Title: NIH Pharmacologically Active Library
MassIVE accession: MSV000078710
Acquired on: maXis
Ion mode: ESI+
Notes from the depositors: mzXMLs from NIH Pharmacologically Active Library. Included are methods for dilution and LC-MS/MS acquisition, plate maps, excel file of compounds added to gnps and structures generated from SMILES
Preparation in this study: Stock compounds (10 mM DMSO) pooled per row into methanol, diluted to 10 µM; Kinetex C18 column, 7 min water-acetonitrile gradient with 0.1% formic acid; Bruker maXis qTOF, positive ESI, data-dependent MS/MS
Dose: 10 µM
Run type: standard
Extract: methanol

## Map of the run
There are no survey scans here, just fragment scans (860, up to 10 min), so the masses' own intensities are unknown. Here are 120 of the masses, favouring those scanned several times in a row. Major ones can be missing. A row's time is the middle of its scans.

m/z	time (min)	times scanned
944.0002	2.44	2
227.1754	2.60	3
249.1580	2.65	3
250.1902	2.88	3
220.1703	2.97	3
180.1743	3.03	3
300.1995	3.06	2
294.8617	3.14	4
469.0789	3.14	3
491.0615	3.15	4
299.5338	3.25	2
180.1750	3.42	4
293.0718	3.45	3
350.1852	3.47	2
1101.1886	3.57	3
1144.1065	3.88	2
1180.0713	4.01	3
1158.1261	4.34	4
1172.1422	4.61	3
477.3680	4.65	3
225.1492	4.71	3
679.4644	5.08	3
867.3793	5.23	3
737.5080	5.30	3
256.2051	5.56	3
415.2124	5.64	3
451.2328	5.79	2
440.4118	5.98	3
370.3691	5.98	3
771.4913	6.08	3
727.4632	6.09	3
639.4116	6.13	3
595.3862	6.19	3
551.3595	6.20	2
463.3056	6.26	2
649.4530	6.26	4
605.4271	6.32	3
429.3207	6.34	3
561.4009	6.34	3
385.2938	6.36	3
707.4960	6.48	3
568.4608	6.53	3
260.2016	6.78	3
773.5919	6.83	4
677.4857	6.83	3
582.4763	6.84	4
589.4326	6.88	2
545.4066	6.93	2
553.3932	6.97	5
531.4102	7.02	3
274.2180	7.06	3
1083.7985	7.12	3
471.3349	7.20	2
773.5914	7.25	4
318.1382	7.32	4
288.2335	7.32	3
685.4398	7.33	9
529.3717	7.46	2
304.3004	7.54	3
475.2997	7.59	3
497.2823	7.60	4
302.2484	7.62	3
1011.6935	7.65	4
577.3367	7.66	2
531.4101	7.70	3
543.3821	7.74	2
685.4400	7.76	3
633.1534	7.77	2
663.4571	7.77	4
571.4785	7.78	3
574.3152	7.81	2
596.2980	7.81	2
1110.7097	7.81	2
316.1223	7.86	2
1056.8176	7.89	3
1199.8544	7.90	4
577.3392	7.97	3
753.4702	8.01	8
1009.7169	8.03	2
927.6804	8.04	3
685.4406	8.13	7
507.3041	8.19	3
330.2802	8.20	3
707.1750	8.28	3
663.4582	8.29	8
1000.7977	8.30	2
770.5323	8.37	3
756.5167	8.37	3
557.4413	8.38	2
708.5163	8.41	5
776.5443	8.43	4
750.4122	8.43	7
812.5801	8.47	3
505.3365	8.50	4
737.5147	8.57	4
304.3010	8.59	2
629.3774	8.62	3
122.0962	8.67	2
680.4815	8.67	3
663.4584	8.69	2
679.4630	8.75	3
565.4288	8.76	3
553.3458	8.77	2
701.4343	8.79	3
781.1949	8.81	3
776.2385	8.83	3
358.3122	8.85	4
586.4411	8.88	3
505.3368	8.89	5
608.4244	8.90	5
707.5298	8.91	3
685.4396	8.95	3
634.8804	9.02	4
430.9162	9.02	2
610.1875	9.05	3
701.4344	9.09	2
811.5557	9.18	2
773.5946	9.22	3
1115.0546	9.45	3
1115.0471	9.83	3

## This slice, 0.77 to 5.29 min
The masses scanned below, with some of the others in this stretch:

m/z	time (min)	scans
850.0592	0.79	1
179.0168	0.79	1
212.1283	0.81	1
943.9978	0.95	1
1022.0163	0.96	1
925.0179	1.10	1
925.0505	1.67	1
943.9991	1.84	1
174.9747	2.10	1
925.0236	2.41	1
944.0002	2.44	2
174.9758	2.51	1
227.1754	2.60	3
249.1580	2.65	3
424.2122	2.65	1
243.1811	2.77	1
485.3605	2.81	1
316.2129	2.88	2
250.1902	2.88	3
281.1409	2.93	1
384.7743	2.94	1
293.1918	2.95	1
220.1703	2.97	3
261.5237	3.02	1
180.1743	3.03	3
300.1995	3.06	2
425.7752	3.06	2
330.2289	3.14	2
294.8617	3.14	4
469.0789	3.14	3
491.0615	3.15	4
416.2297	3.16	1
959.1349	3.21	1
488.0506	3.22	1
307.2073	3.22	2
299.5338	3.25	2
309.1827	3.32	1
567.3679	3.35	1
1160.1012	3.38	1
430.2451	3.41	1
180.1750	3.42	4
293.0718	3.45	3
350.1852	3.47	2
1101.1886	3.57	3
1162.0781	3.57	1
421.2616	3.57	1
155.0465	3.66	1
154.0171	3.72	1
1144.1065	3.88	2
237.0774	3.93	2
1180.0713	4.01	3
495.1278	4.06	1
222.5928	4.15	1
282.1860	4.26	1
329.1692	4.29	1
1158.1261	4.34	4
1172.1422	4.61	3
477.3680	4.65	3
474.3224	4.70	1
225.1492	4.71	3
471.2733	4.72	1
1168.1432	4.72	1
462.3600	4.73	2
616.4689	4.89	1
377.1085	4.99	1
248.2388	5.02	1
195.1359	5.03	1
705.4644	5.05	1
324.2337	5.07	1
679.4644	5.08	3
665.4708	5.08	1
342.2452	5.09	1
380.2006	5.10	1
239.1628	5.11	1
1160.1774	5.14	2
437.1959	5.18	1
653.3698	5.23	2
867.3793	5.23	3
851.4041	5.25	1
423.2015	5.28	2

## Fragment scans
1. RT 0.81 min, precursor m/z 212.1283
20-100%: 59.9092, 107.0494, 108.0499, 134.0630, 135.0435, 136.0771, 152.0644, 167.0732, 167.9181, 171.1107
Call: Ion formula probably C11H18NO3+. Some main peaks are unassigned, so the spectrum may be mixed.

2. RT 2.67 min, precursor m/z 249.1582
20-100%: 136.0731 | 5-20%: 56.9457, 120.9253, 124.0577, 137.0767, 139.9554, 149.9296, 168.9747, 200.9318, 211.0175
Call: The ion is C12H22N2NaO2+. A better scan would help confirm this. Confidence 0.96.
Peak formulas, by exact mass:
- 136.0731 = C6H11NNaO+

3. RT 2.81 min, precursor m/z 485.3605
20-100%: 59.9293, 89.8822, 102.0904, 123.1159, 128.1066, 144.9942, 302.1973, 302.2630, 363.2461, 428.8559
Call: Ion formula probably C26H49N2O6+. A better scan would help confirm this.

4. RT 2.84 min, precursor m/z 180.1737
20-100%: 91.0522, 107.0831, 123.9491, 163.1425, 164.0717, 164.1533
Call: Ion formula probably C12H22N+. Some main peaks are unassigned, so the spectrum may be mixed.

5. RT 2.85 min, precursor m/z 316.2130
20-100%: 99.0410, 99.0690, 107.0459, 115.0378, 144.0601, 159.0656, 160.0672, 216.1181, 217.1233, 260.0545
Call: Ion formula probably C16H30NO5+. A better scan would help confirm this. Some main peaks are unassigned, so the spectrum may be mixed.

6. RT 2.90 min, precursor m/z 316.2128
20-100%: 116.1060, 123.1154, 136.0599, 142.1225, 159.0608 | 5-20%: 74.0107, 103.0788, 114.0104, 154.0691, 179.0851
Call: Ion formula probably C16H30NO5+. A better scan would help confirm this. Some main peaks are unassigned, so the spectrum may be mixed.

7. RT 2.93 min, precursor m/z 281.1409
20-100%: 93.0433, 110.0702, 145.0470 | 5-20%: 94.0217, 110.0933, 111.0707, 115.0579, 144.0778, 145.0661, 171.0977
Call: Likely Histidine beta naphthylamide, NC(Cc1cnc[nH]1)C(=O)Nc1ccc2ccccc2c1 (C16H16N4O, [M+H]+). Confidence 0.83.
Ranked candidates for C16H16N4O [M+H]+:
- Histidine beta naphthylamide, NC(Cc1cnc[nH]1)C(=O)Nc1ccc2ccccc2c1 (83%)
- none of these (17%)
Peak formulas, by exact mass:
- 145.0661 = C10H9O+
- 110.0702 = C5H8N3+ histidine immonium
- 93.0433 = C5H5N2+

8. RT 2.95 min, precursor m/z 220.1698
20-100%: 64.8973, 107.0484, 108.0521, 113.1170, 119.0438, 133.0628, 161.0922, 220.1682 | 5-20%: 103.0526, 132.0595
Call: [M+H]+ of C14H21NO; best candidate, uncertain: Preclamol, CCCN1CCCC(c2cccc(O)c2)C1.

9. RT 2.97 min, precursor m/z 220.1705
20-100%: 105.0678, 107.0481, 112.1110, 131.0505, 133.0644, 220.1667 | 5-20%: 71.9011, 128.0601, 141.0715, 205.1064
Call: [M+H]+ of C14H21NO; best candidate, uncertain: Preclamol, CCCN1CCCC(c2cccc(O)c2)C1.

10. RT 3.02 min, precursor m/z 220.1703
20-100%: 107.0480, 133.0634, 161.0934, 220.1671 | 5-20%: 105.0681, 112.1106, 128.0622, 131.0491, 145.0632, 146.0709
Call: [M+H]+ of C14H21NO; a weak lead is Preclamol, CCCN1CCCC(c2cccc(O)c2)C1 or something close to it. Confidence 0.57.
Peak formulas, by exact mass:
- 220.1671 = precursor
- 133.0634 = C9H9O+ loss of C5H13N
- 112.1106 = C7H14N+
- 107.0480 = C7H7O+
- 105.0681 = C8H9+

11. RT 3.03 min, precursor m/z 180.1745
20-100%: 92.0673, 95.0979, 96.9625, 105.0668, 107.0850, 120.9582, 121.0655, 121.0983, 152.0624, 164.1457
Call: The ion is C12H22N+. Some main peaks are unassigned, so the spectrum may be mixed.

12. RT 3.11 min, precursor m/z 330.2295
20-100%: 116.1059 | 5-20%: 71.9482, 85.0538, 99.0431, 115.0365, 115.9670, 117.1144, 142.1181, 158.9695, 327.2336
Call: Likely formula C17H31NO5 ([M+H]+, ion C17H32NO5+). A better scan would help confirm this. Confidence 0.81.
Peak formulas, by exact mass:
- 116.1059 = C6H14NO+
- 99.0431 = C5H7O2+

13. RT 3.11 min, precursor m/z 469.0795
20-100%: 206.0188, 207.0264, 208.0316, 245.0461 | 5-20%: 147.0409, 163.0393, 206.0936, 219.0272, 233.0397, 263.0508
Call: [M+H]+ of C23H16O11; best candidate, uncertain: cromolyn, O=C(O)c1cc(=O)c2c(OCC(O)COc3cccc4oc(C(=O)O)cc(=O)c34)cccc2o1. Confidence 0.57. Class: Benzopyrans.
Ranked candidates for C23H16O11 [M+H]+:
- cromolyn, O=C(O)c1cc(=O)c2c(OCC(O)COc3cccc4oc(C(=O)O)cc(=O)c34)cccc2o1 (57%)
- O=C(O)c1cc(=O)c2c(OCC(O)COc3cccc4c(=O)cc(C(=O)O)oc34)cccc2o1 (7%)
- O=C(O)c1cc(=O)c2cc(OCC(O)COc3cccc4oc(C(=O)O)cc(=O)c34)ccc2o1 (7%)
- O=C(O)c1cc(=O)c2ccc(OCC(O)COc3ccc4c(=O)cc(C(=O)O)oc4c3)cc2o1 (5%)
- none of these (24%)
Peak formulas, by exact mass:
- 245.0461 = C13H9O5+
- 219.0272 = C11H7O5+
- 207.0264 = C10H7O5+
- 163.0393 = C9H7O3+

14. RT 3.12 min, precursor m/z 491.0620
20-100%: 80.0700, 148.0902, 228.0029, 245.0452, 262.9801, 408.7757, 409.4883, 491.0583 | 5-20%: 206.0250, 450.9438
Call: Comes out with scan 13, and together they fit one molecule, C23H16O11, as [M+H]+ there and [M+Na]+ here. That would make the ion C23H16NaO11+.

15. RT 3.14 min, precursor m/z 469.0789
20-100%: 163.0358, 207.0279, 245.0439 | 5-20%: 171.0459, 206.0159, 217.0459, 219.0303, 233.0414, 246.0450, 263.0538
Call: [M+H]+ of C23H16O11; probably cromolyn, O=C(O)c1cc(=O)c2c(OCC(O)COc3cccc4oc(C(=O)O)cc(=O)c34)cccc2o1 or a near isomer. Confidence 0.84.
Peak formulas, by exact mass:
- 263.0538 = C13H11O6+
- 245.0439 = C13H9O5+
- 233.0414 = C12H9O5+
- 219.0303 = C11H7O5+
- 207.0279 = C10H7O5+

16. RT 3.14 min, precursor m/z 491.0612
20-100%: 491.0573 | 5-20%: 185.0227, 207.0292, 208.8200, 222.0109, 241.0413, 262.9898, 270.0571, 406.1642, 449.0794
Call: Elutes with scan 15, and the two masses fit one molecule, C23H16O11, as [M+H]+ there and [M+Na]+ here. That would make the ion C23H16NaO11+.

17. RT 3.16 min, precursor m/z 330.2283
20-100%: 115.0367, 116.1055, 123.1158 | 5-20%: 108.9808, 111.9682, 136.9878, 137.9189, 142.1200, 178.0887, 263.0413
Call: Ion formula probably C17H32NO5+.

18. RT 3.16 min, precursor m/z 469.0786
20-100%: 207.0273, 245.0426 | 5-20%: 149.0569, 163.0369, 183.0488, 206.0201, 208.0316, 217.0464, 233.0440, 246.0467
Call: cromolyn, O=C(O)c1cc(=O)c2c(OCC(O)COc3cccc4oc(C(=O)O)cc(=O)c34)cccc2o1 or a close isomer (C23H16O11, [M+H]+). Confidence 0.93.
Ranked candidates for C23H16O11 [M+H]+:
- cromolyn, O=C(O)c1cc(=O)c2c(OCC(O)COc3cccc4oc(C(=O)O)cc(=O)c34)cccc2o1 (37%)
- CC(O)(COc1cccc2oc(C(=O)O)cc(=O)c12)Oc1cccc2oc(C(=O)O)cc(=O)c12 (5%)
- O=C(O)c1cc(=O)c2c(OCCC(O)Oc3cccc4oc(C(=O)O)cc(=O)c34)cccc2o1 (5%)
- CC(O)C(Oc1cccc2oc(C(=O)O)cc(=O)c12)Oc1cccc2oc(C(=O)O)cc(=O)c12 (4%)
- O=C(O)c1coc2cccc(OCC(O)COc3cccc4occ(C(=O)O)c(=O)c34)c2c1=O (3%)
- none of these (46%)
Peak formulas, by exact mass:
- 245.0426 = C13H9O5+
- 233.0440 = C12H9O5+
- 217.0464 = C12H9O4+
- 207.0273 = C10H7O5+
- 163.0369 = C9H7O3+

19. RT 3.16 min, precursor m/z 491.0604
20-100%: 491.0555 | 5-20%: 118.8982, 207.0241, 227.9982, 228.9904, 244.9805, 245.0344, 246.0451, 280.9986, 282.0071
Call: Comes out with scan 15, and the two masses fit one molecule, C23H16O11, as [M+H]+ there and [M+Na]+ here. The ion is then C23H16NaO11+.

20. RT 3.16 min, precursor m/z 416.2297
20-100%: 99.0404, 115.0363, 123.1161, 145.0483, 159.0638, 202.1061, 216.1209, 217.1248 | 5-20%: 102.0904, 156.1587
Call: Likely formula C20H33NO8 ([M+H]+, ion C20H34NO8+). Confidence 0.92.
Ranked candidates for C20H33NO8 [M+H]+:
- COC(=O)CCC(=O)OCCN1C(C)(C)CC(OC(=O)CCC(=O)O)CC1(C)C (in silico) (17%)
- none of these (83%)
Peak formulas, by exact mass:
- 216.1209 = C10H18NO4+
- 202.1061 = C9H16NO4+
- 159.0638 = C7H11O4+
- 145.0483 = C6H9O4+
- 123.1161 = C9H15+
- 102.0904 = C5H12NO+

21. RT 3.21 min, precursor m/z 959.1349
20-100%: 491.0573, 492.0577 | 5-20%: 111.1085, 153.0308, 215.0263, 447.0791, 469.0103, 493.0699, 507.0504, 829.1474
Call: Comes out with scan 15, and together they fit one molecule, C23H16O11, as [M+H]+ there and [2M+Na]+ here. [2M+Na]+ of C23H16O11; probably cromolyn, O=C(O)c1cc(=O)c2c(OCC(O)COc3cccc4oc(C(=O)O)cc(=O)c34)cccc2o1 or a near isomer. Another ion of the same compound would help confirm this. Confidence 0.88.
Peak formulas, by exact mass:
- 829.1474 = C44H29O17+
- 153.0308 = C9H6NaO+

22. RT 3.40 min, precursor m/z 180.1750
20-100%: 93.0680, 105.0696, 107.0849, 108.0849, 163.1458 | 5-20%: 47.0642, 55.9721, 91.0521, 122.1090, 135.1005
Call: The ion is C12H22N+. Confidence 1.00.
Peak formulas, by exact mass:
- 163.1458 = C12H19+ loss of NH3
- 107.0849 = C8H11+ loss of C4H11N
- 93.0680 = C7H9+ loss of C5H13N
- 91.0521 = C7H7+

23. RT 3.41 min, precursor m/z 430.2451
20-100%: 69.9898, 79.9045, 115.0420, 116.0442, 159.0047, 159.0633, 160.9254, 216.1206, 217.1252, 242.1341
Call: The ion is C21H36NO8+. A better scan would help confirm this. Some main peaks are unassigned, so the spectrum may be mixed.

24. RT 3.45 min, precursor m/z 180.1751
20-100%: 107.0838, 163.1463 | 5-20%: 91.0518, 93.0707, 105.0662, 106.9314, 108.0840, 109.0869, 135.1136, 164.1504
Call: The ion is C12H22N+. Confidence 1.00.
Peak formulas, by exact mass:
- 163.1463 = C12H19+ loss of NH3
- 107.0838 = C8H11+ loss of C4H11N
- 93.0707 = C7H9+ loss of C5H13N

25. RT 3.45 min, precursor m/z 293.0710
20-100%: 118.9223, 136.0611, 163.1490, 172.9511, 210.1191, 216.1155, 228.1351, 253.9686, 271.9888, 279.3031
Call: Ion formula probably C17H15ClNaO+. Another ion of the same compound would help confirm this. Some main peaks are unassigned, so the spectrum may be mixed.

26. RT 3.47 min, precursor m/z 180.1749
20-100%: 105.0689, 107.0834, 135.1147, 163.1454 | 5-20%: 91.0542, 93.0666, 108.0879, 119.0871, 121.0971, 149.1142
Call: The ion is C12H22N+.

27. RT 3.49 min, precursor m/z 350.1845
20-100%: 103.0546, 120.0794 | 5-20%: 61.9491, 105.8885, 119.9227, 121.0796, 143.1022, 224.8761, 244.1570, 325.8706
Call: Likely Nc1ccc(CCN2CCN(c3cccc(C(F)(F)F)c3)CC2)cc1 (C19H22F3N3, [M+H]+). Confidence 0.83. Class: Diazinanes.
Ranked candidates for C19H22F3N3 [M+H]+:
- Nc1ccc(CCN2CCN(c3cccc(C(F)(F)F)c3)CC2)cc1 (83%)
- none of these (17%)
Peak formulas, by exact mass:
- 120.0794 = C8H10N+ (piece *CCc1ccc(N)cc1)
- 103.0546 = C8H7+

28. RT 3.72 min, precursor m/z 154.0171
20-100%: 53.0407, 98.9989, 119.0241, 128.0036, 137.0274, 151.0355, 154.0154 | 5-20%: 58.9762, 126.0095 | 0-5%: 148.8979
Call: Ion formula probably C6H5ClN3+. A better scan would help confirm this. Some main peaks are unassigned, so the spectrum may be mixed.

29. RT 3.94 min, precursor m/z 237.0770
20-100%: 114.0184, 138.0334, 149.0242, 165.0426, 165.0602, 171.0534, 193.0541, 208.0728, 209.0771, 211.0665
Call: Ion formula probably C13H9N4O+. Some main peaks are unassigned, so the spectrum may be mixed.

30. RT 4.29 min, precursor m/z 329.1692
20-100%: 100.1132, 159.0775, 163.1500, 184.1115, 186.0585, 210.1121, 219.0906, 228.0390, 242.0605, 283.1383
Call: [M+H]+ of C19H24N2OS; best candidate, uncertain: Levomepromazine, COc1ccc2c(c1)N(CC(C)CN(C)C)c1ccccc1S2. Confidence 0.56.
Ranked candidates for C19H24N2OS [M+H]+:
- Levomepromazine, COc1ccc2c(c1)N(CC(C)CN(C)C)c1ccccc1S2 (56%)
- none of these (44%)
Peak formulas, by exact mass:
- 242.0605 = C14H12NOS+ loss of C5H13N
- 184.1115 = C13H14N+
- 100.1132 = C6H14N+

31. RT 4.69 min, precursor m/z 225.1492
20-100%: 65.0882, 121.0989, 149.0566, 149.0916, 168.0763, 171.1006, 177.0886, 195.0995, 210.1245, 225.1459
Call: Ion formula probably C13H21O3+. A better scan would help confirm this. Some main peaks are unassigned, so the spectrum may be mixed.

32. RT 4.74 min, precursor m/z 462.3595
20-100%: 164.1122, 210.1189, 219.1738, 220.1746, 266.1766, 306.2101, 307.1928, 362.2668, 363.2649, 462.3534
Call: Ion formula probably C28H48NO4+. Some main peaks are unassigned, so the spectrum may be mixed.

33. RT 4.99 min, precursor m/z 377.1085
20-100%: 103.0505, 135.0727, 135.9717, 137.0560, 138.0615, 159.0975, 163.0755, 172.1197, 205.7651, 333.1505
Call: Ion formula probably C19H22ClN2O2S+. Some main peaks are unassigned, so the spectrum may be mixed.

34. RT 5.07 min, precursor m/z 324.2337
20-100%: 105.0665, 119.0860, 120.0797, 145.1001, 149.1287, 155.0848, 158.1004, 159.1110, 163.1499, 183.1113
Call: Ion formula probably C22H30NO+. Another ion of the same compound would help confirm this. Some main peaks are unassigned, so the spectrum may be mixed.

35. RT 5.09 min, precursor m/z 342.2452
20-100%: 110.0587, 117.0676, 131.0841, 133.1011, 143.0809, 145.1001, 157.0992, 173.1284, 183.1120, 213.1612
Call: Ion formula probably C22H32NO2+.

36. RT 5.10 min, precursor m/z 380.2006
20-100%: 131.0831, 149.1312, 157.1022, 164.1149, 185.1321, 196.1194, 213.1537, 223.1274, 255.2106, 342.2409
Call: Ion formula probably C22H31KNO2+. Another ion of the same compound would help confirm this. Some main peaks are unassigned, so the spectrum may be mixed.

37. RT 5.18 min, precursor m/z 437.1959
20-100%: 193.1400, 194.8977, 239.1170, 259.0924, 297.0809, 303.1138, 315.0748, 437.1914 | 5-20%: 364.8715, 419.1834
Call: Ion formula probably C24H30NaO6+. Another ion of the same compound would help confirm this. Some main peaks are unassigned, so the spectrum may be mixed.

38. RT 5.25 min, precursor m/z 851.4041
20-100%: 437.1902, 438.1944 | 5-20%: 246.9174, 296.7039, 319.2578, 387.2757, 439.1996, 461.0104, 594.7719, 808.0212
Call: Ion formula probably C48H60NaO12+. A better scan would help confirm this. Confidence 0.77.
Peak formulas, by exact mass:
- 387.2757 = C21H39O6+
- 319.2578 = C19H36NaO2+

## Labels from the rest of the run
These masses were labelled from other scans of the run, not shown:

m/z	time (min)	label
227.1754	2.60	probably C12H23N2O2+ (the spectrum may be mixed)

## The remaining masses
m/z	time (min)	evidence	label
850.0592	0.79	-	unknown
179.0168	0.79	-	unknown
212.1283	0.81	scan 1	tentatively C11H18NO3+ (the spectrum may be mixed)
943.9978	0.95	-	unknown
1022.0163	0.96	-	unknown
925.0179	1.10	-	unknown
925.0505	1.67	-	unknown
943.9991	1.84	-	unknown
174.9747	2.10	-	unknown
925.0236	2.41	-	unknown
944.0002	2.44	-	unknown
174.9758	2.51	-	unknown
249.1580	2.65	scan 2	probably C12H22N2NaO2+
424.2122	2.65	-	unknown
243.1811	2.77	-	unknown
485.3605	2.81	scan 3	tentatively C26H49N2O6+
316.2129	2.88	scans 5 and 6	tentatively C16H30NO5+ (the spectrum may be mixed)
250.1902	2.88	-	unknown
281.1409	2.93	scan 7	likely Histidine beta naphthylamide, C16H16N4O [M+H]+
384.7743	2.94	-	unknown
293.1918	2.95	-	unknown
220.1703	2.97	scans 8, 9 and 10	tentatively Preclamol, C14H21NO [M+H]+
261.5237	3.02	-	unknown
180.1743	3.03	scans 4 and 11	tentatively C12H22N+ (the spectrum may be mixed)
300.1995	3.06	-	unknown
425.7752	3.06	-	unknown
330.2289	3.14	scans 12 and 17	probably C17H31NO5 [M+H]+
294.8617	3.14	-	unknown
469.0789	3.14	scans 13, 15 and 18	likely cromolyn or an isomer, C23H16O11 [M+H]+
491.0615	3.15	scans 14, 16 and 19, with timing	probably [M+Na]+ of the molecule that gives 469.0789 (likely cromolyn or an isomer)
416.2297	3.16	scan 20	probably C20H33NO8 [M+H]+
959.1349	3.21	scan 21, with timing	probably [2M+Na]+ of the molecule that gives 469.0789 (likely cromolyn or an isomer)
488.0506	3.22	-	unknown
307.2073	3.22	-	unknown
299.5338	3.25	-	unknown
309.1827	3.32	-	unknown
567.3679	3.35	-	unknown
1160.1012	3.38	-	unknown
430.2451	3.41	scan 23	probably C21H36NO8+ (the spectrum may be mixed)
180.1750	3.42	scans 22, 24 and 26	C12H22N+
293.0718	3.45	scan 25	tentatively C17H15ClNaO+ (the spectrum may be mixed)
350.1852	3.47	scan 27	likely Nc1ccc(CCN2CCN(c3cccc(C(F)(F)F)c3)CC2)cc1, C19H22F3N3 [M+H]+
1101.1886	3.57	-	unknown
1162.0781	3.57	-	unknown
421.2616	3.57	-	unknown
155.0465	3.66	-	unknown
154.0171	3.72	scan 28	tentatively C6H5ClN3+ (the spectrum may be mixed)
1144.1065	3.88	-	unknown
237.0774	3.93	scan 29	tentatively C13H9N4O+ (the spectrum may be mixed)
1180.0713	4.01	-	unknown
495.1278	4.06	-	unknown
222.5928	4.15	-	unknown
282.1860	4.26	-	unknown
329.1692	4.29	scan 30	tentatively Levomepromazine, C19H24N2OS [M+H]+
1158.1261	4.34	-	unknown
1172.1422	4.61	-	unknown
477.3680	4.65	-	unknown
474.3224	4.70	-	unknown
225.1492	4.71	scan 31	tentatively C13H21O3+ (the spectrum may be mixed)
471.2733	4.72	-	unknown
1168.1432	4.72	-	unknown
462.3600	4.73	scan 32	tentatively C28H48NO4+ (the spectrum may be mixed)
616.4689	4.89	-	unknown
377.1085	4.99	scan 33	tentatively C19H22ClN2O2S+ (the spectrum may be mixed)
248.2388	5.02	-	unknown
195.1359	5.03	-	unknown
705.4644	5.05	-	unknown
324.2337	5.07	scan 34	tentatively C22H30NO+ (the spectrum may be mixed)
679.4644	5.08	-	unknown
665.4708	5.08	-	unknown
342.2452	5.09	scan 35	tentatively C22H32NO2+
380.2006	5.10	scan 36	tentatively C22H31KNO2+ (the spectrum may be mixed)
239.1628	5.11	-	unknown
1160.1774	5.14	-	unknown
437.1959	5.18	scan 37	tentatively C24H30NaO6+ (the spectrum may be mixed)
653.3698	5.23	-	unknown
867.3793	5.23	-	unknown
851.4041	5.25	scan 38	tentatively C48H60NaO12+
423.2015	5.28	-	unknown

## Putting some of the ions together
- At 3.14 min, 3 masses probably come from one molecule, likely cromolyn or an isomer (C23H16O11): 469.0789 [M+H]+, 491.0615 [M+Na]+ and 959.1349 [2M+Na]+.